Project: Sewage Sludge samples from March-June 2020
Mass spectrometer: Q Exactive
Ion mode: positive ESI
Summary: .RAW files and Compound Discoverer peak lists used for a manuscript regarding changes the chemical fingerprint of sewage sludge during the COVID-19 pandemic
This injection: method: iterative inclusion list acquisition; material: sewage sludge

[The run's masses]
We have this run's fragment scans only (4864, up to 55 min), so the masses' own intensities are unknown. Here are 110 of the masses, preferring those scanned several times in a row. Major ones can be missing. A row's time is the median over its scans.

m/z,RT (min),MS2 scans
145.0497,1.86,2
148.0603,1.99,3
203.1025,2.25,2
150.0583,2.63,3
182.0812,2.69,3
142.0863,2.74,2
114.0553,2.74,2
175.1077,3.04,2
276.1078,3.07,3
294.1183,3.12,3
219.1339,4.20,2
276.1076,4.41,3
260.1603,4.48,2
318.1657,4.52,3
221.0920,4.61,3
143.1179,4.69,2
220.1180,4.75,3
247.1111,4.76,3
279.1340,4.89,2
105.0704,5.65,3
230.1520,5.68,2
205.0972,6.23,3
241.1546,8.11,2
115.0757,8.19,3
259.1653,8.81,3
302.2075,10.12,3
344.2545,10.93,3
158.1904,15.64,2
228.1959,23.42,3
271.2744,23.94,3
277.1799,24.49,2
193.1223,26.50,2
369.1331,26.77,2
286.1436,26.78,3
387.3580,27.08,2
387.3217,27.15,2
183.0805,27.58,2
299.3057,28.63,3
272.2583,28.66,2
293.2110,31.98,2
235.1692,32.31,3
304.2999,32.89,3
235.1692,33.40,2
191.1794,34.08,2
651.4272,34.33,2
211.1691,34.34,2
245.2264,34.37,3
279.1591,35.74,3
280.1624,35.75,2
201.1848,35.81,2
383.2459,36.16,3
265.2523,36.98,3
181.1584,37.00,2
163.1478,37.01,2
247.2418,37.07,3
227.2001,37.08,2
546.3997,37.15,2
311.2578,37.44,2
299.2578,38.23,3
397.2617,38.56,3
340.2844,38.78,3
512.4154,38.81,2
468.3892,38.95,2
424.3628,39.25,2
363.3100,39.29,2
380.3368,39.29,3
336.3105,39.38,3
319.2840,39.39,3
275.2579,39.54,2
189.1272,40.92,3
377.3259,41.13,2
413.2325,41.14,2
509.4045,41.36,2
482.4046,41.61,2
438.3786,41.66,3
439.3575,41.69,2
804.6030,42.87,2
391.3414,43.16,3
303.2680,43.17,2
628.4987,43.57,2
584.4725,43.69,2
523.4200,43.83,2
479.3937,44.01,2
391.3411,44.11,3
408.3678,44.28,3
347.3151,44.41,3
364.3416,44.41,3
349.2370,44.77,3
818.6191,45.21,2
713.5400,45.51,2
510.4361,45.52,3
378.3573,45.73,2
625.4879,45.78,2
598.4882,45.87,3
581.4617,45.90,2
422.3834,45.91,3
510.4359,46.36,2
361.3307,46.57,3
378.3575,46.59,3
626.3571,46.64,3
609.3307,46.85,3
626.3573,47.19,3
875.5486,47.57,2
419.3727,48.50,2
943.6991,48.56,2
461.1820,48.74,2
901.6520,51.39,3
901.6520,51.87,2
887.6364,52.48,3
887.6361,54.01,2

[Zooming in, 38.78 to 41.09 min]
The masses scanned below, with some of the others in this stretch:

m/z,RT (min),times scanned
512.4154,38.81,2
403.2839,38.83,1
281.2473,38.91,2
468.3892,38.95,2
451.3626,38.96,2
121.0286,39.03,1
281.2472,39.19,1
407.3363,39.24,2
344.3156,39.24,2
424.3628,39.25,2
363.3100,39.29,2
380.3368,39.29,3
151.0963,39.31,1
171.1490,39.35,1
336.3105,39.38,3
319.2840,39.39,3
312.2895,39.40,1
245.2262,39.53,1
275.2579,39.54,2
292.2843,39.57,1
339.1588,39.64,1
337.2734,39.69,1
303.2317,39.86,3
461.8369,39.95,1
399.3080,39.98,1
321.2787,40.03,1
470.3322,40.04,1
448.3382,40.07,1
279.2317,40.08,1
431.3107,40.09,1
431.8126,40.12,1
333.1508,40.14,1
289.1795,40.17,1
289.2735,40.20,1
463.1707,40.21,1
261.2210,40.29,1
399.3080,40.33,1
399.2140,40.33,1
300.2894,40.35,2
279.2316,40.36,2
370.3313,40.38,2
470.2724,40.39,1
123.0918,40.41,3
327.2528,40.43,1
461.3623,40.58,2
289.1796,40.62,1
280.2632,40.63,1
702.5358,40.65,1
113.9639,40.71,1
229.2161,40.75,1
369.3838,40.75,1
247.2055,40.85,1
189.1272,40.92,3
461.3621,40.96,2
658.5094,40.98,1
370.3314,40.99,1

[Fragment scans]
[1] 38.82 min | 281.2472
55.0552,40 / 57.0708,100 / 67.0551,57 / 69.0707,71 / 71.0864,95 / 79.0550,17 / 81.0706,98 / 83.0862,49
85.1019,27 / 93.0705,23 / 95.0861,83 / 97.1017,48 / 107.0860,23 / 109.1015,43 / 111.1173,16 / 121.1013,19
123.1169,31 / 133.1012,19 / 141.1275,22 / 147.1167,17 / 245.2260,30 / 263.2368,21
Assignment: Ion formula C18H33O2+; adduct and structure open. Class: Fatty Acyls.
Fragment ions:
- 147.1167 C11H15+
- 141.1275 C9H17O+ (C9H16O lost)
- 133.1012 C10H13+
- 123.1169 C9H15+ (C9H18O2 lost)
- 121.1013 C9H13+ (C9H20O2 lost)
- 111.1173 C8H15+ (C10H18O2 lost)
- 109.1015 C8H13+ (C10H20O2 lost)
- 107.0860 C8H11+ (C10H22O2 lost)
- 97.1017 C7H13+ (C11H20O2 lost)
- 95.0861 C7H11+ (C11H22O2 lost)
- 93.0705 C7H9+ (C11H24O2 lost)
- 85.1019 C6H13+ (C12H20O2 lost)
- 83.0862 C6H11+ (C12H22O2 lost)
- 81.0706 C6H9+
- 79.0550 C6H7+
- 71.0864 C5H11+
- 69.0707 C5H9+
- 67.0551 C5H7+
- 57.0708 C4H9+
- 55.0552 C4H7+

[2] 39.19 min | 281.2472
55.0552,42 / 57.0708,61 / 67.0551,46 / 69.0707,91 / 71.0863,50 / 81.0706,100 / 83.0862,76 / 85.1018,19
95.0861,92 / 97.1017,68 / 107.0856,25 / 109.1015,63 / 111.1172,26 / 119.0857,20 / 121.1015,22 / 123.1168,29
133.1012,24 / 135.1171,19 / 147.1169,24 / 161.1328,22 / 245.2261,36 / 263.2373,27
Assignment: Ion formula C18H33O2+; adduct and structure open. Class: Fatty Acyls.
Fragment ions:
- 263.2373 C18H31O+ (H2O lost)
- 147.1169 C11H15+
- 135.1171 C10H15+ (C8H18O2 lost)
- 133.1012 C10H13+
- 123.1168 C9H15+ (C9H18O2 lost)
- 121.1015 C9H13+ (C9H20O2 lost)
- 119.0857 C9H11+
- 111.1172 C8H15+ (C10H18O2 lost)
- 109.1015 C8H13+ (C10H20O2 lost)
- 107.0856 C8H11+ (C10H22O2 lost)
- 97.1017 C7H13+ (C11H20O2 lost)
- 95.0861 C7H11+ (C11H22O2 lost)
- 85.1018 C6H13+ (C12H20O2 lost)
- 83.0862 C6H11+ (C12H22O2 lost)
- 81.0706 C6H9+
- 71.0863 C5H11+
- 69.0707 C5H9+
- 67.0551 C5H7+
- 57.0708 C4H9+
- 55.0552 C4H7+

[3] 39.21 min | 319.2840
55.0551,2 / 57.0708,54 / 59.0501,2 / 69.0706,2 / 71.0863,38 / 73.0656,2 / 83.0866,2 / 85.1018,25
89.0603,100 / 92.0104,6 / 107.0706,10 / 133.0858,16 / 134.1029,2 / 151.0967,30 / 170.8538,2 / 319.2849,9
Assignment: Triethylene Glycol Monododecyl Ether, C18H38O4, [M+H]+, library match (level 2). SMILES C(CCCCCCCCC)CCOCCOCCOCCO The spectrum does not place double bonds or branches.
Fragment ions:
- 319.2849 C18H39O4+ precursor
- 151.0967 C6H15O4+ (C12H24 lost)
- 107.0706 C4H11O3+
- 85.1018 C6H13+
- 73.0656 C4H9O+
- 71.0863 C5H11+
- 57.0708 C4H9+

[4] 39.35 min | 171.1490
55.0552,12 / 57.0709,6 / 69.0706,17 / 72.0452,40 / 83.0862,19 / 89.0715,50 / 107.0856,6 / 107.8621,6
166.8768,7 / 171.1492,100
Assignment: C9H19N2O+; most likely C9H18N2O as [M+H]+. No structure assigned.
Structure candidates for C9H18N2O [M+H]+, most likely first:
- 3-Cyclohexyl-1,1-dimethylurea, CN(C)C(=O)NC1CCCCC1 (0.49)
- something else (0.51)
Fragment ions:
- 171.1492 C9H19N2O+ precursor
- 107.0856 C8H11+
- 89.0715 C3H9N2O+ (C6H10 lost)
- 83.0862 C6H11+ (C3H8N2O lost)
- 72.0452 C3H6NO+ (C6H13N lost)
- 69.0706 C5H9+ (C4H10N2O lost)
- 57.0709 C4H9+ (C5H10N2O lost)
- 55.0552 C4H7+ (C5H12N2O lost)

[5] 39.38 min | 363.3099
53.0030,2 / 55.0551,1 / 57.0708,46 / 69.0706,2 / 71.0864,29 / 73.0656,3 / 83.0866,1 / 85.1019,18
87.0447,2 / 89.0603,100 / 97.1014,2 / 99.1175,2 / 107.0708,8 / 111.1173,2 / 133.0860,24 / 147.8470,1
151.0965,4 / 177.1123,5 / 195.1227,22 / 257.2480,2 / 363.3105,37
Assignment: C20H42O5, seen as [M+H]+. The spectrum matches 3,6,9,12-Tetraoxatetracosan-1-ol, CCCCCCCCCCCCOCCOCCOCCOCCO (MSI level 2). Branching and double-bond position are not determined by this spectrum.
Fragment ions:
- 363.3105 C20H43O5+ precursor
- 257.2480 C16H33O2+ (C4H10O3 lost)
- 195.1227 C8H19O5+ (C12H24 lost)
- 151.0965 C6H15O4+
- 111.1173 C8H15+
- 107.0708 C4H11O3+
- 99.1175 C7H15+
- 97.1014 C7H13+
- 87.0447 C4H7O2+
- 85.1019 C6H13+
- 83.0866 C6H11+
- 73.0656 C4H9O+
- 71.0864 C5H11+
- 69.0706 C5H9+
- 57.0708 C4H9+
- 55.0551 C4H7+

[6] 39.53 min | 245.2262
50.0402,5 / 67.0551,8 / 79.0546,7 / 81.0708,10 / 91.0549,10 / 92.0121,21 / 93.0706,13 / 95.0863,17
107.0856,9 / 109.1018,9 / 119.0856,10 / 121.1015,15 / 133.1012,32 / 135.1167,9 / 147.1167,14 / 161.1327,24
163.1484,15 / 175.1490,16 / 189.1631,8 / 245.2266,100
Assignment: Ion formula C18H29+; adduct and structure open.
Structure candidates for C18H30O [M+H-H2O]+, most likely first:
- octadeca-7,9,12,15-tetraen-6-ol, CCC=CCC=CCC=CC=CC(O)CCCCC (0.26)
- octadeca-3,6,10,12-tetraen-9-ol, CCC=CCC=CCC(O)C=CC=CCCCCC (0.06)
- octadeca-4,6,9,12-tetraen-3-ol, CCCCCC=CCC=CCC=CC=CC(O)CC (0.04)
- something else (0.64)
Fragment ions:
- 245.2266 C18H29+ precursor
- 175.1490 C13H19+ (C5H10 lost)
- 163.1484 C12H19+ (C6H10 lost)
- 161.1327 C12H17+ (C6H12 lost)
- 147.1167 C11H15+ (C7H14 lost)
- 135.1167 C10H15+ (C8H14 lost)
- 133.1012 C10H13+ (C8H16 lost)
- 121.1015 C9H13+ (C9H16 lost)
- 119.0856 C9H11+ (C9H18 lost)
- 109.1018 C8H13+ (C10H16 lost)
- 107.0856 C8H11+ (C10H18 lost)
- 95.0863 C7H11+ (C11H18 lost)
- 93.0706 C7H9+ (C11H20 lost)
- 91.0549 C7H7+ (C11H22 lost)
- 81.0708 C6H9+ (C12H20 lost)
- 79.0546 C6H7+ (C12H22 lost)
- 67.0551 C5H7+ (C13H22 lost)

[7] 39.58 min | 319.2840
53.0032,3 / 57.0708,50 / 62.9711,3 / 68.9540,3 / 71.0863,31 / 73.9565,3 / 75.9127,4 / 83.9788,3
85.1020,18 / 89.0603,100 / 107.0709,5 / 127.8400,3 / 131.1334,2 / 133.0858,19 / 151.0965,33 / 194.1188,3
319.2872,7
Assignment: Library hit: Triethylene Glycol Monododecyl Ether; C18H38O4; [M+H]+; CCCCCCCCCCCCOCCOCCOCCO. Chain, branch and double-bond positions are not determined.
Fragment ions:
- 319.2872 C18H39O4+ precursor
- 151.0965 C6H15O4+ (C12H24 lost)
- 107.0709 C4H11O3+
- 85.1020 C6H13+
- 71.0863 C5H11+
- 57.0708 C4H9+

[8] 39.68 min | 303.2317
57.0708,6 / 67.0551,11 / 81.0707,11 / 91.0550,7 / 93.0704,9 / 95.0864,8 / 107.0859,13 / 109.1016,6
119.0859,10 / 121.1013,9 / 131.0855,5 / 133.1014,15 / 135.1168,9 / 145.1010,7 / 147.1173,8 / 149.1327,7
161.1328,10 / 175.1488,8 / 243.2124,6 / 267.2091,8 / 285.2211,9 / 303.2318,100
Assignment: Ion formula C20H31O2+; adduct and structure open.
Fragment ions:
- 303.2318 C20H31O2+ precursor
- 243.2124 C18H27+ (C2H4O2 lost)
- 175.1488 C13H19+ (C7H12O2 lost)
- 161.1328 C12H17+ (C8H14O2 lost)
- 149.1327 C11H17+ (C9H14O2 lost)
- 147.1173 C11H15+ (C9H16O2 lost)
- 145.1010 C11H13+ (C9H18O2 lost)
- 135.1168 C10H15+ (C10H16O2 lost)
- 133.1014 C10H13+ (C10H18O2 lost)
- 131.0855 C10H11+ (C10H20O2 lost)
- 121.1013 C9H13+ (C11H18O2 lost)
- 119.0859 C9H11+ (C11H20O2 lost)
- 109.1016 C8H13+ (C12H18O2 lost)
- 107.0859 C8H11+ (C12H20O2 lost)
- 95.0864 C7H11+
- 93.0704 C7H9+
- 91.0550 C7H7+
- 81.0707 C6H9+
- 67.0551 C5H7+
- 57.0708 C4H9+

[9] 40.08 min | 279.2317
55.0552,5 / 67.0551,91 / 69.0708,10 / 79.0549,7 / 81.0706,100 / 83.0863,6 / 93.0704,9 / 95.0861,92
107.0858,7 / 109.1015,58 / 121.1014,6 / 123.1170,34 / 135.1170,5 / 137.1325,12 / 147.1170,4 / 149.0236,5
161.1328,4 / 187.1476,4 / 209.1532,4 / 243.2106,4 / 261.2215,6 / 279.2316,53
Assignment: Ion formula C18H31O2+; adduct and structure open. Class: Fatty Acyls.
Fragment ions:
- 279.2316 C18H31O2+ precursor
- 261.2215 C18H29O+ (H2O lost)
- 161.1328 C12H17+ (C6H14O2 lost)
- 147.1170 C11H15+ (C7H16O2 lost)
- 137.1325 C10H17+ (C8H14O2 lost)
- 135.1170 C10H15+ (C8H16O2 lost)
- 123.1170 C9H15+ (C9H16O2 lost)
- 121.1014 C9H13+ (C9H18O2 lost)
- 109.1015 C8H13+ (C10H18O2 lost)
- 107.0858 C8H11+ (C10H20O2 lost)
- 95.0861 C7H11+ (C11H20O2 lost)
- 93.0704 C7H9+ (C11H22O2 lost)
- 83.0863 C6H11+ (C12H20O2 lost)
- 81.0706 C6H9+ (C12H22O2 lost)
- 79.0549 C6H7+
- 69.0708 C5H9+
- 67.0551 C5H7+
- 55.0552 C4H7+

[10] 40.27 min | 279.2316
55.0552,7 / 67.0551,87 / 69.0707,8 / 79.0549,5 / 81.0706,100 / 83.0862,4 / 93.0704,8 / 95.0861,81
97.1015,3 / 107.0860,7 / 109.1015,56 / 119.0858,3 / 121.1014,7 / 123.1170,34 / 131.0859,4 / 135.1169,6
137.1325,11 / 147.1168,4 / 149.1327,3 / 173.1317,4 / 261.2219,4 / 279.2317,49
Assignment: Ion formula C18H31O2+; adduct and structure open. Class: Fatty Acyls.
Fragment ions:
- 279.2317 C18H31O2+ precursor
- 147.1168 C11H15+ (C7H16O2 lost)
- 137.1325 C10H17+ (C8H14O2 lost)
- 135.1169 C10H15+ (C8H16O2 lost)
- 123.1170 C9H15+ (C9H16O2 lost)
- 121.1014 C9H13+ (C9H18O2 lost)
- 109.1015 C8H13+ (C10H18O2 lost)
- 107.0860 C8H11+ (C10H20O2 lost)
- 95.0861 C7H11+ (C11H20O2 lost)
- 93.0704 C7H9+ (C11H22O2 lost)
- 83.0862 C6H11+ (C12H20O2 lost)
- 81.0706 C6H9+ (C12H22O2 lost)
- 79.0549 C6H7+
- 69.0707 C5H9+
- 67.0551 C5H7+
- 55.0552 C4H7+

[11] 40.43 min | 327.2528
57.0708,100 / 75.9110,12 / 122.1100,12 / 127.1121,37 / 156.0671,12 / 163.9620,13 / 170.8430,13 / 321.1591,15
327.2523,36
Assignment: Tentative composition C19H35O4+.
Fragment ions:
- 327.2523 C19H35O4+ precursor
- 127.1121 C8H15O+
- 57.0708 C4H9+

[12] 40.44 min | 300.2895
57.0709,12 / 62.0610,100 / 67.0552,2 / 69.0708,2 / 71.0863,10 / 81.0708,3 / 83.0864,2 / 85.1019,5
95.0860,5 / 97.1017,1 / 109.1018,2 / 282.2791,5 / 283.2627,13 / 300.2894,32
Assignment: Likely Palmitoylethanolamide, CCCCCCCCCCCCCCCC(=O)NCCO or a close isomer (C18H37NO2, [M+H]+). Class: Organonitrogen compounds.
Fragment ions:
- 300.2894 C18H38NO2+ precursor
- 95.0860 C7H11+
- 85.1019 C6H13+
- 71.0863 C5H11+
- 62.0610 C2H8NO+
- 57.0709 C4H9+

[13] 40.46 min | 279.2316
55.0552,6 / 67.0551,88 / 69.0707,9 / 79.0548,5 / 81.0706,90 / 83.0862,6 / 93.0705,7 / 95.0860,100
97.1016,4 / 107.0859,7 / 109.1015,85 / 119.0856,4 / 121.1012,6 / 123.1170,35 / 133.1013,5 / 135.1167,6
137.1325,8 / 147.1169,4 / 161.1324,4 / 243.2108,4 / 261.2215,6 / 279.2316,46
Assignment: Ion formula C18H31O2+; adduct and structure open. Class: Fatty Acyls.
Fragment ions:
- 279.2316 C18H31O2+ precursor
- 261.2215 C18H29O+ (H2O lost)
- 243.2108 C18H27+ (2 H2O lost)
- 137.1325 C10H17+ (C8H14O2 lost)
- 135.1167 C10H15+ (C8H16O2 lost)
- 133.1013 C10H13+ (C8H18O2 lost)
- 123.1170 C9H15+ (C9H16O2 lost)
- 121.1012 C9H13+ (C9H18O2 lost)
- 109.1015 C8H13+ (C10H18O2 lost)
- 107.0859 C8H11+ (C10H20O2 lost)
- 97.1016 C7H13+ (C11H18O2 lost)
- 95.0860 C7H11+ (C11H20O2 lost)
- 93.0705 C7H9+ (C11H22O2 lost)
- 83.0862 C6H11+ (C12H20O2 lost)
- 81.0706 C6H9+ (C12H22O2 lost)
- 79.0548 C6H7+
- 69.0707 C5H9+
- 67.0551 C5H7+
- 55.0552 C4H7+

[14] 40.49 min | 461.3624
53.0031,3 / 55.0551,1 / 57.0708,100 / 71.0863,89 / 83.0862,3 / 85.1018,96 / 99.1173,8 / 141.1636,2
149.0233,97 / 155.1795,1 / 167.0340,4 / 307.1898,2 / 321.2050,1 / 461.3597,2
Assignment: [M+H]+ of C29H48O4; a weak lead is CC(C)CCCCCCCCOC(=O)c1ccccc1C(=O)OCCCCCCCC(C)C or something close to it. Class: Benzene and substituted derivatives.
Structure candidates for C29H48O4 [M+H]+, most likely first:
- CC(C)CCCCCCCCOC(=O)c1ccccc1C(=O)OCCCCCCCC(C)C (0.16)
- 1-O-decyl 2-O-undecyl benzene-1,2-dicarboxylate, CCCCCCCCCCCOC(=O)c1ccccc1C(=O)OCCCCCCCCCC (0.08)
- CC(C)CCCCCCCCCCOC(=O)c1ccccc1C(=O)OCCCCCC(C)C (0.05)
- 1-O-decyl 2-O-(9-methyldecyl) benzene-1,2-dicarboxylate, CCCCCCCCCCOC(=O)c1ccccc1C(=O)OCCCCCCCCC(C)C (0.04)
- 2-O-(8-methylnonyl) 1-O-undecyl benzene-1,2-dicarboxylate, CCCCCCCCCCCOC(=O)c1ccccc1C(=O)OCCCCCCCC(C)C (0.03)
- something else (0.64)
Fragment ions:
- 461.3597 C29H49O4+ precursor
- 149.0233 C8H5O3+
- 99.1173 C7H15+
- 85.1018 C6H13+
- 71.0863 C5H11+
- 57.0708 C4H9+

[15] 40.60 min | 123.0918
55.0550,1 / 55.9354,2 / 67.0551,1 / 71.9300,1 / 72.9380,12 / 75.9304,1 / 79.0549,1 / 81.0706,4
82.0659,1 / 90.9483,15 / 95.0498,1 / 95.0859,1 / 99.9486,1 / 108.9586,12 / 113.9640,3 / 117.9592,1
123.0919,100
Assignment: Tentative composition C7H11N2+. This spectrum alone may not be enough to confirm it.

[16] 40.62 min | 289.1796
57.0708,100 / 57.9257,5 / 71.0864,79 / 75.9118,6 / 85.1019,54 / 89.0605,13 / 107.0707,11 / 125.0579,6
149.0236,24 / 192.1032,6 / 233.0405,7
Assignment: Tentative composition C18H25O3+. This scan alone may not settle the call.
Fragment ions:
- 149.0236 C8H5O3+ (C10H20 lost)
- 107.0707 C4H11O3+ (C14H14 lost)
- 85.1019 C6H13+
- 71.0864 C5H11+
- 57.0708 C4H9+

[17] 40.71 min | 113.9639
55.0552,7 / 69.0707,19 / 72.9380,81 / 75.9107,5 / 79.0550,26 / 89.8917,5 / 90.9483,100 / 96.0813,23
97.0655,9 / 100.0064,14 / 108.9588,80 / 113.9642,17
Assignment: Reads as iron adduct ion (FeC2H4NO+).

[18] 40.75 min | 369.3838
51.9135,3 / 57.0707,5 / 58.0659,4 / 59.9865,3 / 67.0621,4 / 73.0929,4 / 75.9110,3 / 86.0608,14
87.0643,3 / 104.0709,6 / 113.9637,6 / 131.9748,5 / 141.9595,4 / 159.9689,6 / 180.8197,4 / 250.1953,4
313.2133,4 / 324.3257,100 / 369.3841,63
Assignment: C23H49N2O+; most likely C23H48N2O as [M+H]+. No structure assigned.

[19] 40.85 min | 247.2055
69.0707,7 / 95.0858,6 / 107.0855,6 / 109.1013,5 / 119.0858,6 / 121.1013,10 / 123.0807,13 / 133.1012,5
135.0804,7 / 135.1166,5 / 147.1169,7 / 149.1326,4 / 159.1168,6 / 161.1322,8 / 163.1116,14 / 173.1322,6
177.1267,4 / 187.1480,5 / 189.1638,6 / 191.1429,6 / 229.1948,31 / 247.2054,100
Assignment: Ion formula C17H27O+; adduct and structure open. Class: Prenol lipids.
Structure candidates for C17H26O [M+H]+, most likely first:
- Acetylcedrene, CC(=O)C1=C(C)C2CC3(C1)C(C)CCC3C2(C)C (0.09)
- C=C1CCC23CC1C(C)(C)C2C(C(C)=O)CC3C (0.04)
- something else (0.87)
Fragment ions:
- 247.2054 C17H27O+ precursor
- 191.1429 C13H19O+ (C4H8 lost)
- 189.1638 C14H21+ (C3H6O lost)
- 187.1480 C14H19+ (C3H8O lost)
- 173.1322 C13H17+ (C4H10O lost)
- 163.1116 C11H15O+ (C6H12 lost)
- 161.1322 C12H17+ (C5H10O lost)
- 159.1168 C12H15+ (C5H12O lost)
- 149.1326 C11H17+ (C6H10O lost)
- 147.1169 C11H15+ (C6H12O lost)
- 135.1166 C10H15+ (C7H12O lost)
- 135.0804 C9H11O+ (C8H16 lost)
- 133.1012 C10H13+ (C7H14O lost)
- 123.0807 C8H11O+ (C9H16 lost)
- 121.1013 C9H13+ (C8H14O lost)
- 119.0858 C9H11+ (C8H16O lost)
- 109.1013 C8H13+ (C9H14O lost)
- 107.0855 C8H11+ (C9H16O lost)
- 95.0858 C7H11+ (C10H16O lost)
- 69.0707 C5H9+ (C12H18O lost)

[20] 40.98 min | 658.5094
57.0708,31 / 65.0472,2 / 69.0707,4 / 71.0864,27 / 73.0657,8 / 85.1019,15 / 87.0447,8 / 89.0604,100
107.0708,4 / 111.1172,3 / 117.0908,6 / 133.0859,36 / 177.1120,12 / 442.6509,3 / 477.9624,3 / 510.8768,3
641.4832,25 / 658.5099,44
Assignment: [M+NH4]+ of C33H68O11; a weak lead is C13-Alcohol-10-ethoxylate, CCCCCCCCCCCCCOCCOCCOCCOCCOCCOCCOCCOCCOCCOCCO or something close to it. Class: Organooxygen compounds.
Structure candidates for C33H68O11 [M+NH4]+, most likely first:
- C13-Alcohol-10-ethoxylate, CCCCCCCCCCCCCOCCOCCOCCOCCOCCOCCOCCOCCOCCOCCO (0.38)
- CC(C)CCCCCCCCCCOCCOCCOCCOCCOCCOCCOCCOCCOCCOCCO (0.04)
- something else (0.58)
Fragment ions:
- 658.5099 C33H72NO11+ precursor
- 177.1120 C8H17O4+
- 133.0859 C6H13O3+
- 117.0908 C6H13O2+
- 89.0604 C4H9O2+
- 87.0447 C4H7O2+
- 85.1019 C6H13+
- 73.0657 C4H9O+
- 71.0864 C5H11+
- 57.0708 C4H9+

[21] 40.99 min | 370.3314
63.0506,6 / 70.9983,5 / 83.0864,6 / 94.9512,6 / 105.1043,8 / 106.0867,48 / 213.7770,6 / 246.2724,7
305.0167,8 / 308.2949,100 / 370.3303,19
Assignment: C22H44NO3+; most likely C22H43NO3 as [M+H]+. No structure assigned.

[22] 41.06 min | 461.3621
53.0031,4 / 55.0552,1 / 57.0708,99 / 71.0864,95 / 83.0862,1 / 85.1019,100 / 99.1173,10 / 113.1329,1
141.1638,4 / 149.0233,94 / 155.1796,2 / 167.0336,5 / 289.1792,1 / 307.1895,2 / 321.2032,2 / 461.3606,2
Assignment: [M+H]+ of C29H48O4; a weak lead is CC(C)CCCCCCCCOC(=O)c1ccccc1C(=O)OCCCCCCCC(C)C or something close to it. Class: Benzene and substituted derivatives.
Structure candidates for C29H48O4 [M+H]+, most likely first:
- CC(C)CCCCCCCCOC(=O)c1ccccc1C(=O)OCCCCCCCC(C)C (0.16)
- 1-O-decyl 2-O-undecyl benzene-1,2-dicarboxylate, CCCCCCCCCCCOC(=O)c1ccccc1C(=O)OCCCCCCCCCC (0.08)
- CC(C)CCCCCCCCCCOC(=O)c1ccccc1C(=O)OCCCCCC(C)C (0.05)
- 1-O-decyl 2-O-(9-methyldecyl) benzene-1,2-dicarboxylate, CCCCCCCCCCOC(=O)c1ccccc1C(=O)OCCCCCCCCC(C)C (0.04)
- 2-O-(8-methylnonyl) 1-O-undecyl benzene-1,2-dicarboxylate, CCCCCCCCCCCOC(=O)c1ccccc1C(=O)OCCCCCCCC(C)C (0.03)
- something else (0.64)
Fragment ions:
- 461.3606 C29H49O4+ precursor
- 167.0336 C8H7O4+
- 149.0233 C8H5O3+
- 99.1173 C7H15+
- 85.1019 C6H13+
- 71.0864 C5H11+
- 57.0708 C4H9+

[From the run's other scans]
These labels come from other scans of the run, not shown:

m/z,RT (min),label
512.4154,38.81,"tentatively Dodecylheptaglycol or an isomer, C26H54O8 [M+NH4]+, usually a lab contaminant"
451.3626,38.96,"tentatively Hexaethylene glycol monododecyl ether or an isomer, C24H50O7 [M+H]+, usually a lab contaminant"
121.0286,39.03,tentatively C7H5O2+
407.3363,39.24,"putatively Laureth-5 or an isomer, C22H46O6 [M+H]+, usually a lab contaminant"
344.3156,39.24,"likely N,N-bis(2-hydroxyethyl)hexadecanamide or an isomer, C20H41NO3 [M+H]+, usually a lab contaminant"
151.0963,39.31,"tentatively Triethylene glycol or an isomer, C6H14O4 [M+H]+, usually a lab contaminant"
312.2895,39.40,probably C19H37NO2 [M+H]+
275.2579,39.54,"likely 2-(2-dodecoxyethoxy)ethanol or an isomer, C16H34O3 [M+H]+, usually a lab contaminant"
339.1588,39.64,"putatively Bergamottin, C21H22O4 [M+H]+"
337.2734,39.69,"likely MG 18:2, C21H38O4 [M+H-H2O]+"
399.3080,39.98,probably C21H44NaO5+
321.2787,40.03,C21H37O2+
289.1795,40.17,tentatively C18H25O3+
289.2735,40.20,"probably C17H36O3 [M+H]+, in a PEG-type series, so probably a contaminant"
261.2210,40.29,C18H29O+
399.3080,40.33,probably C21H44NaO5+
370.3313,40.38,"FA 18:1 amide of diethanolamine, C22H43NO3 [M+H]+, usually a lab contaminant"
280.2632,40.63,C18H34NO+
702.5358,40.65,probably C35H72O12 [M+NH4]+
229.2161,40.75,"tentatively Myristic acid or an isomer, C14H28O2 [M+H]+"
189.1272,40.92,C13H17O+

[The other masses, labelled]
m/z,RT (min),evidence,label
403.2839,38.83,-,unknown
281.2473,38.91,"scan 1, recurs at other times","C18H33O2+ (perhaps background, or a peak's tail)"
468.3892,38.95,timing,"probably [M+NH4]+ of the molecule that gives 451.3626 (tentatively Hexaethylene glycol monododecyl ether or an isomer), usually a lab contaminant"
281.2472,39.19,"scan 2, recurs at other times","C18H33O2+ (perhaps background, or a peak's tail)"
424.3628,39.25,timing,"probably [M+NH4]+ of the molecule that gives 407.3363 (putatively Laureth-5 or an isomer), usually a lab contaminant"
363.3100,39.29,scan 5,"putatively 3,6,9,12-Tetraoxatetracosan-1-ol or an isomer, C20H42O5 [M+H]+, usually a lab contaminant"
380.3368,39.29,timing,"probably [M+NH4]+ of the molecule that gives 363.3100 (putatively 3,6,9,12-Tetraoxatetracosan-1-ol or an isomer), usually a lab contaminant"
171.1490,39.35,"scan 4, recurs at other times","probably C9H18N2O [M+H]+ (perhaps background, or a peak's tail)"
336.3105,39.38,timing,"probably [M+NH4]+ of the molecule that gives 319.2840 (putatively Triethylene Glycol Monododecyl Ether or an isomer), usually a lab contaminant"
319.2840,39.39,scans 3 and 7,"putatively Triethylene Glycol Monododecyl Ether or an isomer, C18H38O4 [M+H]+, usually a lab contaminant"
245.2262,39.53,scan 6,C18H29+
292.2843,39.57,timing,"probably [M+NH4]+ of the molecule that gives 275.2579 (likely 2-(2-dodecoxyethoxy)ethanol or an isomer), usually a lab contaminant"
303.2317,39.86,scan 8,C20H31O2+
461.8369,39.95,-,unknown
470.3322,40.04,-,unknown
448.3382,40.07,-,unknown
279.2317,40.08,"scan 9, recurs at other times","C18H31O2+ (perhaps background, or a peak's tail)"
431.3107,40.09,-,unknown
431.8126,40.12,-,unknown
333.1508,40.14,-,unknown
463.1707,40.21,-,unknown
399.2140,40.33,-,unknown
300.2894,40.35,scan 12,"likely Palmitoylethanolamide or an isomer, C18H37NO2 [M+H]+"
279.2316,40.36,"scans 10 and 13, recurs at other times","C18H31O2+ (perhaps background, or a peak's tail)"
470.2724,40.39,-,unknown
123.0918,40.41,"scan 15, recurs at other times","tentatively C7H11N2+ (perhaps background, or a peak's tail)"
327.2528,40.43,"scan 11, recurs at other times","tentatively C19H35O4+ (perhaps background, or a peak's tail)"
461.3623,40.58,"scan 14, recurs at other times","tentatively CC(C)CCCCCCCCOC(=O)c1ccccc1C(=O)OCCCCCCCC(C)C or an isomer, C29H48O4 [M+H]+, usually a lab contaminant (perhaps background, or a peak's tail)"
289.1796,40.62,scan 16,tentatively C18H25O3+
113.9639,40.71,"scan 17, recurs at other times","probably an iron adduct ion (perhaps background, or a peak's tail)"
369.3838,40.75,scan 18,probably C23H48N2O [M+H]+
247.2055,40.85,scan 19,C17H27O+
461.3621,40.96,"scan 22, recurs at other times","tentatively CC(C)CCCCCCCCOC(=O)c1ccccc1C(=O)OCCCCCCCC(C)C or an isomer, C29H48O4 [M+H]+, usually a lab contaminant (perhaps background, or a peak's tail)"
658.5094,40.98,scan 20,"tentatively C13-Alcohol-10-ethoxylate or an isomer, C33H68O11 [M+NH4]+, usually a lab contaminant"
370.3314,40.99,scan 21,probably C22H43NO3 [M+H]+

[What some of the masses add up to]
- At 38.96 min, 2 masses probably come from one molecule, tentatively Hexaethylene glycol monododecyl ether or an isomer (C24H50O7), usually a lab contaminant: 451.3626 [M+H]+ and 468.3892 [M+NH4]+.
- At 39.24 min, 2 masses probably come from one molecule, putatively Laureth-5 or an isomer (C22H46O6), usually a lab contaminant: 407.3363 [M+H]+ and 424.3628 [M+NH4]+.
- At 39.29 min, 2 masses probably come from one molecule, putatively 3,6,9,12-Tetraoxatetracosan-1-ol or an isomer (C20H42O5), usually a lab contaminant: 363.3100 [M+H]+ and 380.3368 [M+NH4]+.
- At 39.39 min, 2 masses probably come from one molecule, putatively Triethylene Glycol Monododecyl Ether or an isomer (C18H38O4), usually a lab contaminant: 319.2840 [M+H]+ and 336.3105 [M+NH4]+.
- At 39.54 min, 2 masses probably come from one molecule, likely 2-(2-dodecoxyethoxy)ethanol or an isomer (C16H34O3), usually a lab contaminant: 275.2579 [M+H]+ and 292.2843 [M+NH4]+.